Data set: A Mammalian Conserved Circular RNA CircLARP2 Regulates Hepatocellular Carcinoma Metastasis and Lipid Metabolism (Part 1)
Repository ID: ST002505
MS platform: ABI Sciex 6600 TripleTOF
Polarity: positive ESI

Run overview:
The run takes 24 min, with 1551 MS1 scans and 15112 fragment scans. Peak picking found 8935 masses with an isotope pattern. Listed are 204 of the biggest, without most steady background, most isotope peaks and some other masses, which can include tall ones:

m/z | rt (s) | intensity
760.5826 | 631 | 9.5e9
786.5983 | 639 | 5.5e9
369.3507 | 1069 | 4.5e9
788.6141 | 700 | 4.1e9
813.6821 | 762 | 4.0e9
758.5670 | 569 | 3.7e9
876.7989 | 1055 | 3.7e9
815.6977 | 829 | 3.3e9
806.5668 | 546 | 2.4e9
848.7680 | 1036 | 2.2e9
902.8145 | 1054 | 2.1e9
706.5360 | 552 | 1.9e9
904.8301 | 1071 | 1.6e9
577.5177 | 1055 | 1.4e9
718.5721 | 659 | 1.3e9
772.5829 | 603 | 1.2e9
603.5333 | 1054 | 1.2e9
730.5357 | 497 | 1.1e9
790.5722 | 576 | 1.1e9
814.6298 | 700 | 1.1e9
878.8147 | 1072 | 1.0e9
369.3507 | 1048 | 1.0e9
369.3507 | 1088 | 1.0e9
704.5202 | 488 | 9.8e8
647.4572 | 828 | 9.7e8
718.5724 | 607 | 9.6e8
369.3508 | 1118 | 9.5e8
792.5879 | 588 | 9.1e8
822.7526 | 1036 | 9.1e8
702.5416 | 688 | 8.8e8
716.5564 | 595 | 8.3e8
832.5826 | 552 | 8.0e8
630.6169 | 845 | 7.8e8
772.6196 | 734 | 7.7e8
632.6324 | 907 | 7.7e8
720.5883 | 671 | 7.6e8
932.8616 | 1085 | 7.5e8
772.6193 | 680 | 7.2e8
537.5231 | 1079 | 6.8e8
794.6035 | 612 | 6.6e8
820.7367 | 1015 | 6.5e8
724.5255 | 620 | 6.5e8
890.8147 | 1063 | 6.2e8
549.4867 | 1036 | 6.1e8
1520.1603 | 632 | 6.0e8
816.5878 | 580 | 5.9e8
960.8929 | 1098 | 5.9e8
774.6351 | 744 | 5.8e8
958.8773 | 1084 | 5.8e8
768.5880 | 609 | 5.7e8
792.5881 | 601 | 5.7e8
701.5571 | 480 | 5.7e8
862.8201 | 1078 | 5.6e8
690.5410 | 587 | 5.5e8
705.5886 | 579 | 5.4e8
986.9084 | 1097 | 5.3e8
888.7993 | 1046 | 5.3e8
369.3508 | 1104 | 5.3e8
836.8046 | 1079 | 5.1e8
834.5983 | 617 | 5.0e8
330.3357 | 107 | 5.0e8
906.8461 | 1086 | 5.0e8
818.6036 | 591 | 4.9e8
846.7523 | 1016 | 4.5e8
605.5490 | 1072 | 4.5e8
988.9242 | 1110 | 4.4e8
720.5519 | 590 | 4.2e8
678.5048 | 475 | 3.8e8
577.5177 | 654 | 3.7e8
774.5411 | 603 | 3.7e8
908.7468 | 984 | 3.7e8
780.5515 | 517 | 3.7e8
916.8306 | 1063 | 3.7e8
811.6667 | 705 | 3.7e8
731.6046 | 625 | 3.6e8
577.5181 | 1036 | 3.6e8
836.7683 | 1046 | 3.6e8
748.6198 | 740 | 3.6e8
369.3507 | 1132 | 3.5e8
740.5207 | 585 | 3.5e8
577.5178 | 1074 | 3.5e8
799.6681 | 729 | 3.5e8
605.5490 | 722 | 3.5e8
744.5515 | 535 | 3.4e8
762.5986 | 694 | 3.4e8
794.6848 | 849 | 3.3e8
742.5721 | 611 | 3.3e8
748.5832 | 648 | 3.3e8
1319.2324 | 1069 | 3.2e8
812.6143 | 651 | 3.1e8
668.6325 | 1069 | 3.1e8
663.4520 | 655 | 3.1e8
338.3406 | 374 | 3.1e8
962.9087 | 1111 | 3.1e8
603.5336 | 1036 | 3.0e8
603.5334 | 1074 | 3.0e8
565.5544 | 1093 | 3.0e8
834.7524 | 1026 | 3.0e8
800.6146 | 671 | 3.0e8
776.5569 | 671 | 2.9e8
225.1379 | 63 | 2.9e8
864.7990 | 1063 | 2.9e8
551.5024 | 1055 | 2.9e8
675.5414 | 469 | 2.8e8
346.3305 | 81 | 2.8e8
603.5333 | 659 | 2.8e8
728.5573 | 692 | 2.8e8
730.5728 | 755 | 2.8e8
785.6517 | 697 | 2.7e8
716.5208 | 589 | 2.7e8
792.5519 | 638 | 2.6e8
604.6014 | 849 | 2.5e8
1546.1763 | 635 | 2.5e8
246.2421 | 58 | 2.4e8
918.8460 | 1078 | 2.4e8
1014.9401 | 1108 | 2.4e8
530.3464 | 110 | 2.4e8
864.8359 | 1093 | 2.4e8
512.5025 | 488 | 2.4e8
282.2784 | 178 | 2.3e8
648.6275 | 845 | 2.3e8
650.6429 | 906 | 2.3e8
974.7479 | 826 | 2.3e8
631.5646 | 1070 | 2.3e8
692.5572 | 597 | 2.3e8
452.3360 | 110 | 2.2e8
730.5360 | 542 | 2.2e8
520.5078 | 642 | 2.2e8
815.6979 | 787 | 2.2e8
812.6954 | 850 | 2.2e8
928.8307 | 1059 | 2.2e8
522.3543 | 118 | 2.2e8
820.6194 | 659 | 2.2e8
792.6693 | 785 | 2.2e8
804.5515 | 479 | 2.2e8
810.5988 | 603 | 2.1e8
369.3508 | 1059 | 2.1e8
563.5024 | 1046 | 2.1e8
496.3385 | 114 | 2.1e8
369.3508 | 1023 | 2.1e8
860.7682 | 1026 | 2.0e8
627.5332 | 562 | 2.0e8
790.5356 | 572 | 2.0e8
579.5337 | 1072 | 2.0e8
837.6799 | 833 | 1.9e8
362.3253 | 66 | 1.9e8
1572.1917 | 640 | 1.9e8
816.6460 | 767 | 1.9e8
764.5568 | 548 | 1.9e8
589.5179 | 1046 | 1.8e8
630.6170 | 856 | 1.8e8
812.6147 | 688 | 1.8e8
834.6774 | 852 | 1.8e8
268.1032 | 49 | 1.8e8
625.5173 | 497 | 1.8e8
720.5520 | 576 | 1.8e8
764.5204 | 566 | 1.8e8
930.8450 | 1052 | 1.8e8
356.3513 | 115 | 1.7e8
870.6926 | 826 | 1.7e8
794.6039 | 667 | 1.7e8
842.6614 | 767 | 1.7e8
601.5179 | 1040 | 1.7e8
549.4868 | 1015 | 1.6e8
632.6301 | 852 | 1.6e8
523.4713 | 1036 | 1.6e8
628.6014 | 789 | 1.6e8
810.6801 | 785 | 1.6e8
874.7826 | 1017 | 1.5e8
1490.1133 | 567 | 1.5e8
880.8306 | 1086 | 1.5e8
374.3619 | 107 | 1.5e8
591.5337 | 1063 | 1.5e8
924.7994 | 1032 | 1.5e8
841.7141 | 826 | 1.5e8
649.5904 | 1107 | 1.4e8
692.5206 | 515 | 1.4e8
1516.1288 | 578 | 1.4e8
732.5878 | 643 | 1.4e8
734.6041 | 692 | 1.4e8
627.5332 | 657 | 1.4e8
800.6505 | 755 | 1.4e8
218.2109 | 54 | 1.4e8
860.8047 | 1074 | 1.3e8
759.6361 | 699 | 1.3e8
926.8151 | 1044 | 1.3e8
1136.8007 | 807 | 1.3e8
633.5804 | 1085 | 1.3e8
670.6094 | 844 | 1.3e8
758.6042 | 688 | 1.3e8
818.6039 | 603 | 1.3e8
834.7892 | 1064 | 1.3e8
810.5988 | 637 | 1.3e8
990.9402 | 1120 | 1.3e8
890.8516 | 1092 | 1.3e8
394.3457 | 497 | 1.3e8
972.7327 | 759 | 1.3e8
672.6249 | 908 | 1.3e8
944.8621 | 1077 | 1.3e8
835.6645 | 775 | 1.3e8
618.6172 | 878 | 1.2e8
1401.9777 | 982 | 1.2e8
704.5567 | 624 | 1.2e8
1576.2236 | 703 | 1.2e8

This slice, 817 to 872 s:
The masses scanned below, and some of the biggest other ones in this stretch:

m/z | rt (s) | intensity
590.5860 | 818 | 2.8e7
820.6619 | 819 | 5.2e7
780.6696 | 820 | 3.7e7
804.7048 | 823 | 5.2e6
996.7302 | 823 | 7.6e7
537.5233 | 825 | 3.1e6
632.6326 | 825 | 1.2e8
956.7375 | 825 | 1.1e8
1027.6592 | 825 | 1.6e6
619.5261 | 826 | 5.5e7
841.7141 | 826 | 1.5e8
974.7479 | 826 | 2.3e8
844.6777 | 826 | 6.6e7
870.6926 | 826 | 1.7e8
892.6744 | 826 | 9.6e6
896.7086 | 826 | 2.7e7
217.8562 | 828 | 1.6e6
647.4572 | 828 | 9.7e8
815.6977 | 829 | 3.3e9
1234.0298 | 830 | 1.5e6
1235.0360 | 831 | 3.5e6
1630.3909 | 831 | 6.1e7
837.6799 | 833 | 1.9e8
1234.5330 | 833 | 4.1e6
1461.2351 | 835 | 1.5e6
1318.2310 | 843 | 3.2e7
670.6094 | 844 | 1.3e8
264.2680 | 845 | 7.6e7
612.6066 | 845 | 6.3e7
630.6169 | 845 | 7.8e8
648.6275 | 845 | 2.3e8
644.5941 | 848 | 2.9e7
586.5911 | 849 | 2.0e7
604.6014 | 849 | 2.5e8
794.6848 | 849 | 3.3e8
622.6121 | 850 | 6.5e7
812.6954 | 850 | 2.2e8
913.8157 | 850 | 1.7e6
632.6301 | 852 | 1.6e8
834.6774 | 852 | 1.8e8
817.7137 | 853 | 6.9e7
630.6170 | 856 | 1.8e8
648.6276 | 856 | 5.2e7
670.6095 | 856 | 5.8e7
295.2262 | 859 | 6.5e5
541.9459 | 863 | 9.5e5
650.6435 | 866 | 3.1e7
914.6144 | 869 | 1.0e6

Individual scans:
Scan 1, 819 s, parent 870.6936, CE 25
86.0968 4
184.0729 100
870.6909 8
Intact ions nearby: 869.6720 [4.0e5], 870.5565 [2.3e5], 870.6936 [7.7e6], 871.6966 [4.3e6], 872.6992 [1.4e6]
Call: [M+H]+ of PC 42:2, C50H96NO8P.

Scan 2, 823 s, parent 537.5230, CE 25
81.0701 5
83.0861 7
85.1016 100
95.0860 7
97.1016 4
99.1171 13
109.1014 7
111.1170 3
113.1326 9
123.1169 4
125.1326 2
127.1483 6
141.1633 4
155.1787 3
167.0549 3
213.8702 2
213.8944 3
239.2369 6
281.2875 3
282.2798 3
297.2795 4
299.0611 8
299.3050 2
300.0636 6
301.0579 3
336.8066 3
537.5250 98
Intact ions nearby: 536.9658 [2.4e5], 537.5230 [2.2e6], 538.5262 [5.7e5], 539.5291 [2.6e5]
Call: Tentative composition C35H69O3+. Another ion of the same compound would help confirm this.

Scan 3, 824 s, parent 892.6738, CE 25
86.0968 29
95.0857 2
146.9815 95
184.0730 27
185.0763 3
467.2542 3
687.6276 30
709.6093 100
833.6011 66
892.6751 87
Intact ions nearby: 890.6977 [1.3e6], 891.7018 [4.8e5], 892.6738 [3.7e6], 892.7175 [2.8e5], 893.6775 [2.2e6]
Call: Comes out with scan 1, and the two masses fit one molecule, C50H96NO8P, as [M+H]+ there and [M+Na]+ here. So this ion is probably C50H96NNaO8P+.

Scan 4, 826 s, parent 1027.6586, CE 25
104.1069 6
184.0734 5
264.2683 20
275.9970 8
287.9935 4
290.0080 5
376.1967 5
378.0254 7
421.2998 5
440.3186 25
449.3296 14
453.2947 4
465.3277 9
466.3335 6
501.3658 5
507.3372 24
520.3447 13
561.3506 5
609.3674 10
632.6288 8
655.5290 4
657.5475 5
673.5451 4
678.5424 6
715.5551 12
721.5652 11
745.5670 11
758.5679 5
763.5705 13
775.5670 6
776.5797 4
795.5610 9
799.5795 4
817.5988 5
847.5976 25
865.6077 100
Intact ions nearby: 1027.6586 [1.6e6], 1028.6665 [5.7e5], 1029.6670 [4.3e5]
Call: Precursor loses C6H10O5 to 865.6077, C6H12O6 to 847.5976. Fragments with one fitting formula: 104.1069 C5H14NO+.

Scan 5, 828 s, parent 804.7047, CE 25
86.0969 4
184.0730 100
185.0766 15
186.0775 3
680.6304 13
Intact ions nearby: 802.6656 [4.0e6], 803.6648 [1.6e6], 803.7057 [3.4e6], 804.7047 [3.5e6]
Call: [M+H]+ of SM 41:0;O2, C46H95N2O6P. What was isolated is the M+1 isotope of that ion.

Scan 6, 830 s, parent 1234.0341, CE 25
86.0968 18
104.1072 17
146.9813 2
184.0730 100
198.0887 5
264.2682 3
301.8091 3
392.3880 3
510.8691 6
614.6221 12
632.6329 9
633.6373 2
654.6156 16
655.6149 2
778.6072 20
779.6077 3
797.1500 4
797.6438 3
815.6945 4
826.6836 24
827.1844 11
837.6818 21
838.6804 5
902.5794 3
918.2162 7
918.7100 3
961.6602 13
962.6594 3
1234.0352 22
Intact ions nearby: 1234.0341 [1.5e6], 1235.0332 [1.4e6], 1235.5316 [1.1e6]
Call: Fragments with one fitting formula: 104.1072 C5H14NO+, 86.0968 C5H12N+. Possible markers: 104.1072 (choline).

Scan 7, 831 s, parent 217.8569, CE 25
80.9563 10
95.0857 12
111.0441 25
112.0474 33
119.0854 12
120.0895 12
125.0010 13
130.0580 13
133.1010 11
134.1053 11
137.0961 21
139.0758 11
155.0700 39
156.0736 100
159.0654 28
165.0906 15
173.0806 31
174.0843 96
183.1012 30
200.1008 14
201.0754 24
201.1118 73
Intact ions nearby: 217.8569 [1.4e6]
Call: Not annotated.

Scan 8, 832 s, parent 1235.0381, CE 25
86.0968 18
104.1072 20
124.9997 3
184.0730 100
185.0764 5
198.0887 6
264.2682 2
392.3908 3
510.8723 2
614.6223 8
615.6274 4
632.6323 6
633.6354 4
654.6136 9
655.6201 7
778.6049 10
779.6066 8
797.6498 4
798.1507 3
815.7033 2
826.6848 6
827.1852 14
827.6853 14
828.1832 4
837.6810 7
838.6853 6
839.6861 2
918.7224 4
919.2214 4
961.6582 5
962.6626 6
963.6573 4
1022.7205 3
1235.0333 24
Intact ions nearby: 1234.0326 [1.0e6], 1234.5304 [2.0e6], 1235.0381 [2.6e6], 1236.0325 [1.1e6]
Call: Fragments with one fitting formula: 104.1072 C5H14NO+, 86.0968 C5H12N+. Possible markers: 104.1072 (choline).

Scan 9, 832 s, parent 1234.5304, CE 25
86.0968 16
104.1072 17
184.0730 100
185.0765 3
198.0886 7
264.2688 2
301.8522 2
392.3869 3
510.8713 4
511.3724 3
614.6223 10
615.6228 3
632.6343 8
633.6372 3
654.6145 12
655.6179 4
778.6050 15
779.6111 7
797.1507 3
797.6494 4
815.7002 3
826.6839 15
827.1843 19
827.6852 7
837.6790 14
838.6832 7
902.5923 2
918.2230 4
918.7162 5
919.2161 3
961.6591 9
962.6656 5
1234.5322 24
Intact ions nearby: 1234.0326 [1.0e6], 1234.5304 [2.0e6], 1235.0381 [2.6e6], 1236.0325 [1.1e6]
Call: Fragments with one fitting formula: 104.1072 C5H14NO+, 86.0968 C5H12N+. Possible markers: 104.1072 (choline).

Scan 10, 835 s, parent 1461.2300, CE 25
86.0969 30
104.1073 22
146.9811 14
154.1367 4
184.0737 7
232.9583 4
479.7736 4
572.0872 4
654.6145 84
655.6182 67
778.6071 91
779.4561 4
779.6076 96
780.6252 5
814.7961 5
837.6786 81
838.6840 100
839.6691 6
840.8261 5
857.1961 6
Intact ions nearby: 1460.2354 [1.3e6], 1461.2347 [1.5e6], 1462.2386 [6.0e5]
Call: Fragments with one fitting formula: 104.1073 C5H14NO+, 86.0969 C5H12N+. Possible markers: 104.1073 (choline).

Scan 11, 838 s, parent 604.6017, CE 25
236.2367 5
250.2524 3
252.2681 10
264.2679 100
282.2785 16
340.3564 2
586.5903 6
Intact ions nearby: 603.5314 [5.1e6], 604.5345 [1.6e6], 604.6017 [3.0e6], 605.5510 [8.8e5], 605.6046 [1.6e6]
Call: Fragment formulas: 282.2785 C18H36NO+, 264.2679 C18H34N+, 252.2681 C17H34N+, 236.2367 C16H30N+. Level 3: Cer 18:1;O2/22:0 | C40H79NO3 | [M+H-H2O]+. Double-bond positions are not determined.

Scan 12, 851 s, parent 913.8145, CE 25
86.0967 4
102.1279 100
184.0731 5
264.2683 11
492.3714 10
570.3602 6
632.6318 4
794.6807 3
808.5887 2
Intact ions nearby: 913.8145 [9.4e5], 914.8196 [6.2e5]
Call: Assigned product ions: 264.2683 C18H34N+, 102.1279 C6H16N+. Ion C54H109N2O8+, likely [M+NH4]+ of C54H105NO8; structure open.

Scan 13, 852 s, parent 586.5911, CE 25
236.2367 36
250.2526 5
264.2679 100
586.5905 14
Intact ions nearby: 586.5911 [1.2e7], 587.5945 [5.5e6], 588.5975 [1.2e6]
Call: This mass peaks at the same time as that of scan 11, and the two masses fit one molecule, C40H79NO3, as [M+H-H2O]+ there and [M+H-2H2O]+ here. So this ion is probably C40H76NO+.

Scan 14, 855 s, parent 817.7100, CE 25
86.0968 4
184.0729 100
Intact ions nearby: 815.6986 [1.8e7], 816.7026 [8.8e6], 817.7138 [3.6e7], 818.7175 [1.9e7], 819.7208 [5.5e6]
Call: Ion C47H98N2O6P+, likely [M+H]+ of C47H97N2O6P; structure open. Likely class: Sphingolipids.

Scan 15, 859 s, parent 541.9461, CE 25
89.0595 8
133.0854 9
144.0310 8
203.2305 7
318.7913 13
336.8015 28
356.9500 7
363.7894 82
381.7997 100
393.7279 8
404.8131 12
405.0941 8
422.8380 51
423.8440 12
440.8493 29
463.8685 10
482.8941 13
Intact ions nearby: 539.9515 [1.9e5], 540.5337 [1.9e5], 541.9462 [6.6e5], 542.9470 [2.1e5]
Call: Reads as inorganic or metal-containing ion.

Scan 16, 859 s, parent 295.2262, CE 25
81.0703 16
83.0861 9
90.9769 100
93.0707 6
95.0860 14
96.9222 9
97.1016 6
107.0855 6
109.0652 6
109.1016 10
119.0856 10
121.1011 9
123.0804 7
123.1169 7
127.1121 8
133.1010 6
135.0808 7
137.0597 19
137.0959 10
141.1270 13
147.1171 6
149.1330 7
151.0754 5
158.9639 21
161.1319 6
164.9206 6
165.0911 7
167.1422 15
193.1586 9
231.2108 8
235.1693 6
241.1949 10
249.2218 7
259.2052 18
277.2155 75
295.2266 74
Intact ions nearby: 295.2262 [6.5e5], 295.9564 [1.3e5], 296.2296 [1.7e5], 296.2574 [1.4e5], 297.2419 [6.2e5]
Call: Precursor loses H2O to 277.2155, 2 H2O to 259.2052. Assigned ions: 259.2052 C18H27O+, 137.0597 C8H9O2+, 95.0860 C7H11+, 81.0703 C6H9+. Ion C18H31O3+, likely [M+H]+ of C18H30O3; structure open.

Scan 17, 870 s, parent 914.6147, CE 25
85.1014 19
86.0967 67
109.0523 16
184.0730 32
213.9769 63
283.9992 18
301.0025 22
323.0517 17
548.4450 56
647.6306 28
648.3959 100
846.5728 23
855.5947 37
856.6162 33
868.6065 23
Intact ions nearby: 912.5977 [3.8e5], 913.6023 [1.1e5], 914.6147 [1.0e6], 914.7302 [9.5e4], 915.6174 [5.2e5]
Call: Fragments with one fitting formula: 86.0967 C5H12N+, 85.1014 C6H13+.

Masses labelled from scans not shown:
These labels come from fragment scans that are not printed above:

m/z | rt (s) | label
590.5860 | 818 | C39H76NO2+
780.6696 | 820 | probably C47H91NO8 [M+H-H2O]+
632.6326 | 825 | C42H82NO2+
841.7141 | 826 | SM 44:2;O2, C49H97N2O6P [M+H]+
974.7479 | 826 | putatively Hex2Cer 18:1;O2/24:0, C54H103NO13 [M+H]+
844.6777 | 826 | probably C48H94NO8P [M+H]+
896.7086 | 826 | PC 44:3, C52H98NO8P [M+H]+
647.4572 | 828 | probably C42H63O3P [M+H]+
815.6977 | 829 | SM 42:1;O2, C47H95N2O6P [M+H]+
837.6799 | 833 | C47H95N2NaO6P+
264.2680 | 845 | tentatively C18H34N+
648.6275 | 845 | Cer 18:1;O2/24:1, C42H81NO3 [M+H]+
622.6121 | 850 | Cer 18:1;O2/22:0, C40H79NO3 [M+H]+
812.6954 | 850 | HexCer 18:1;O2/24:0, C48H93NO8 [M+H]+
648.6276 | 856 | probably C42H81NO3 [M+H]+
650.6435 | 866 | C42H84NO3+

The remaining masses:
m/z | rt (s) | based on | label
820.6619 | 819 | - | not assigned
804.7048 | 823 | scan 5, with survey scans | probably an isotope peak of 803.7017
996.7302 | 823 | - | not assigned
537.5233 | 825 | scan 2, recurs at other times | tentatively C35H69O3+ (perhaps background, or a peak's tail)
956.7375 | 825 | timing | probably [M+H-H2O]+ of the molecule that gives 974.7479 (putatively Hex2Cer 18:1;O2/24:0)
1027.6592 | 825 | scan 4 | not assigned
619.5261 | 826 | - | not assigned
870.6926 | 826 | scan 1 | PC 42:2, C50H96NO8P [M+H]+
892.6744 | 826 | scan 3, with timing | probably [M+Na]+ of the molecule that gives 870.6926 (PC 42:2)
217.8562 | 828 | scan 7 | not assigned
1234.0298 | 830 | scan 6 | not assigned
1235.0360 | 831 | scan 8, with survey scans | probably an isotope peak of 1234.5330
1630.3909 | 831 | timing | probably [2M+H]+ of the molecule that gives 815.6977 (SM 42:1;O2)
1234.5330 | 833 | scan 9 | not assigned
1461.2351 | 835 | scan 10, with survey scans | probably an isotope peak of 1460.2347
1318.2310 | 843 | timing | probably [2M+Na]+ of the molecule that gives 648.6275 (Cer 18:1;O2/24:1)
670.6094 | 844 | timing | probably [M+Na]+ of the molecule that gives 648.6275 (Cer 18:1;O2/24:1)
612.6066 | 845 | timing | probably [M+H-2H2O]+ of the molecule that gives 648.6275 (Cer 18:1;O2/24:1)
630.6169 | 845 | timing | probably [M+H-H2O]+ of the molecule that gives 648.6275 (Cer 18:1;O2/24:1)
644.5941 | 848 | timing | probably [M+Na]+ of the molecule that gives 622.6121 (Cer 18:1;O2/22:0)
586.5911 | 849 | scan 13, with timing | probably [M+H-2H2O]+ of the molecule that gives 622.6121 (Cer 18:1;O2/22:0)
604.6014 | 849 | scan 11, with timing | probably [M+H-H2O]+ of the molecule that gives 622.6121 (Cer 18:1;O2/22:0)
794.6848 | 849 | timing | probably [M+H-H2O]+ of the molecule that gives 812.6954 (HexCer 18:1;O2/24:0)
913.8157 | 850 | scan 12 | probably C54H105NO8 [M+NH4]+
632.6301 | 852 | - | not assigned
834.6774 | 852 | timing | probably [M+Na]+ of the molecule that gives 812.6954 (HexCer 18:1;O2/24:0)
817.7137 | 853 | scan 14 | probably C47H97N2O6P [M+H]+
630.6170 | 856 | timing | probably [M+H-H2O]+ of the molecule that gives 648.6276 (C42H81NO3)
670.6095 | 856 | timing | probably [M+Na]+ of the molecule that gives 648.6276 (C42H81NO3)
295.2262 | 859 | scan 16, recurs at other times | probably C18H30O3 [M+H]+ (perhaps background, or a peak's tail)
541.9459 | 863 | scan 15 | probably an inorganic or metal-containing ion
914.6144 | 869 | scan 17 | not assigned

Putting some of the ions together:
- At 826 s, 2 masses probably come from one molecule, putatively Hex2Cer 18:1;O2/24:0 (C54H103NO13): 974.7479 [M+H]+ and 956.7375 [M+H-H2O]+.
- At 826 s, 2 masses probably come from one molecule, PC 42:2 (C50H96NO8P): 870.6926 [M+H]+ and 892.6744 [M+Na]+.
- At 829 s, 2 masses probably come from one molecule, SM 42:1;O2 (C47H95N2O6P): 815.6977 [M+H]+ and 1630.3909 [2M+H]+.
- At 845 s, 5 masses probably come from one molecule, Cer 18:1;O2/24:1 (C42H81NO3): 648.6275 [M+H]+, 670.6094 [M+Na]+, 630.6169 [M+H-H2O]+, 612.6066 [M+H-2H2O]+ and 1318.2310 [2M+Na]+.
- At 850 s, 3 masses probably come from one molecule, HexCer 18:1;O2/24:0 (C48H93NO8): 812.6954 [M+H]+, 834.6774 [M+Na]+ and 794.6848 [M+H-H2O]+.
- At 850 s, 4 masses probably come from one molecule, Cer 18:1;O2/22:0 (C40H79NO3): 622.6121 [M+H]+, 644.5941 [M+Na]+, 604.6014 [M+H-H2O]+ and 586.5911 [M+H-2H2O]+.
- At 856 s, 3 masses probably come from one molecule, C42H81NO3: 648.6276 [M+H]+, 670.6095 [M+Na]+ and 630.6170 [M+H-H2O]+.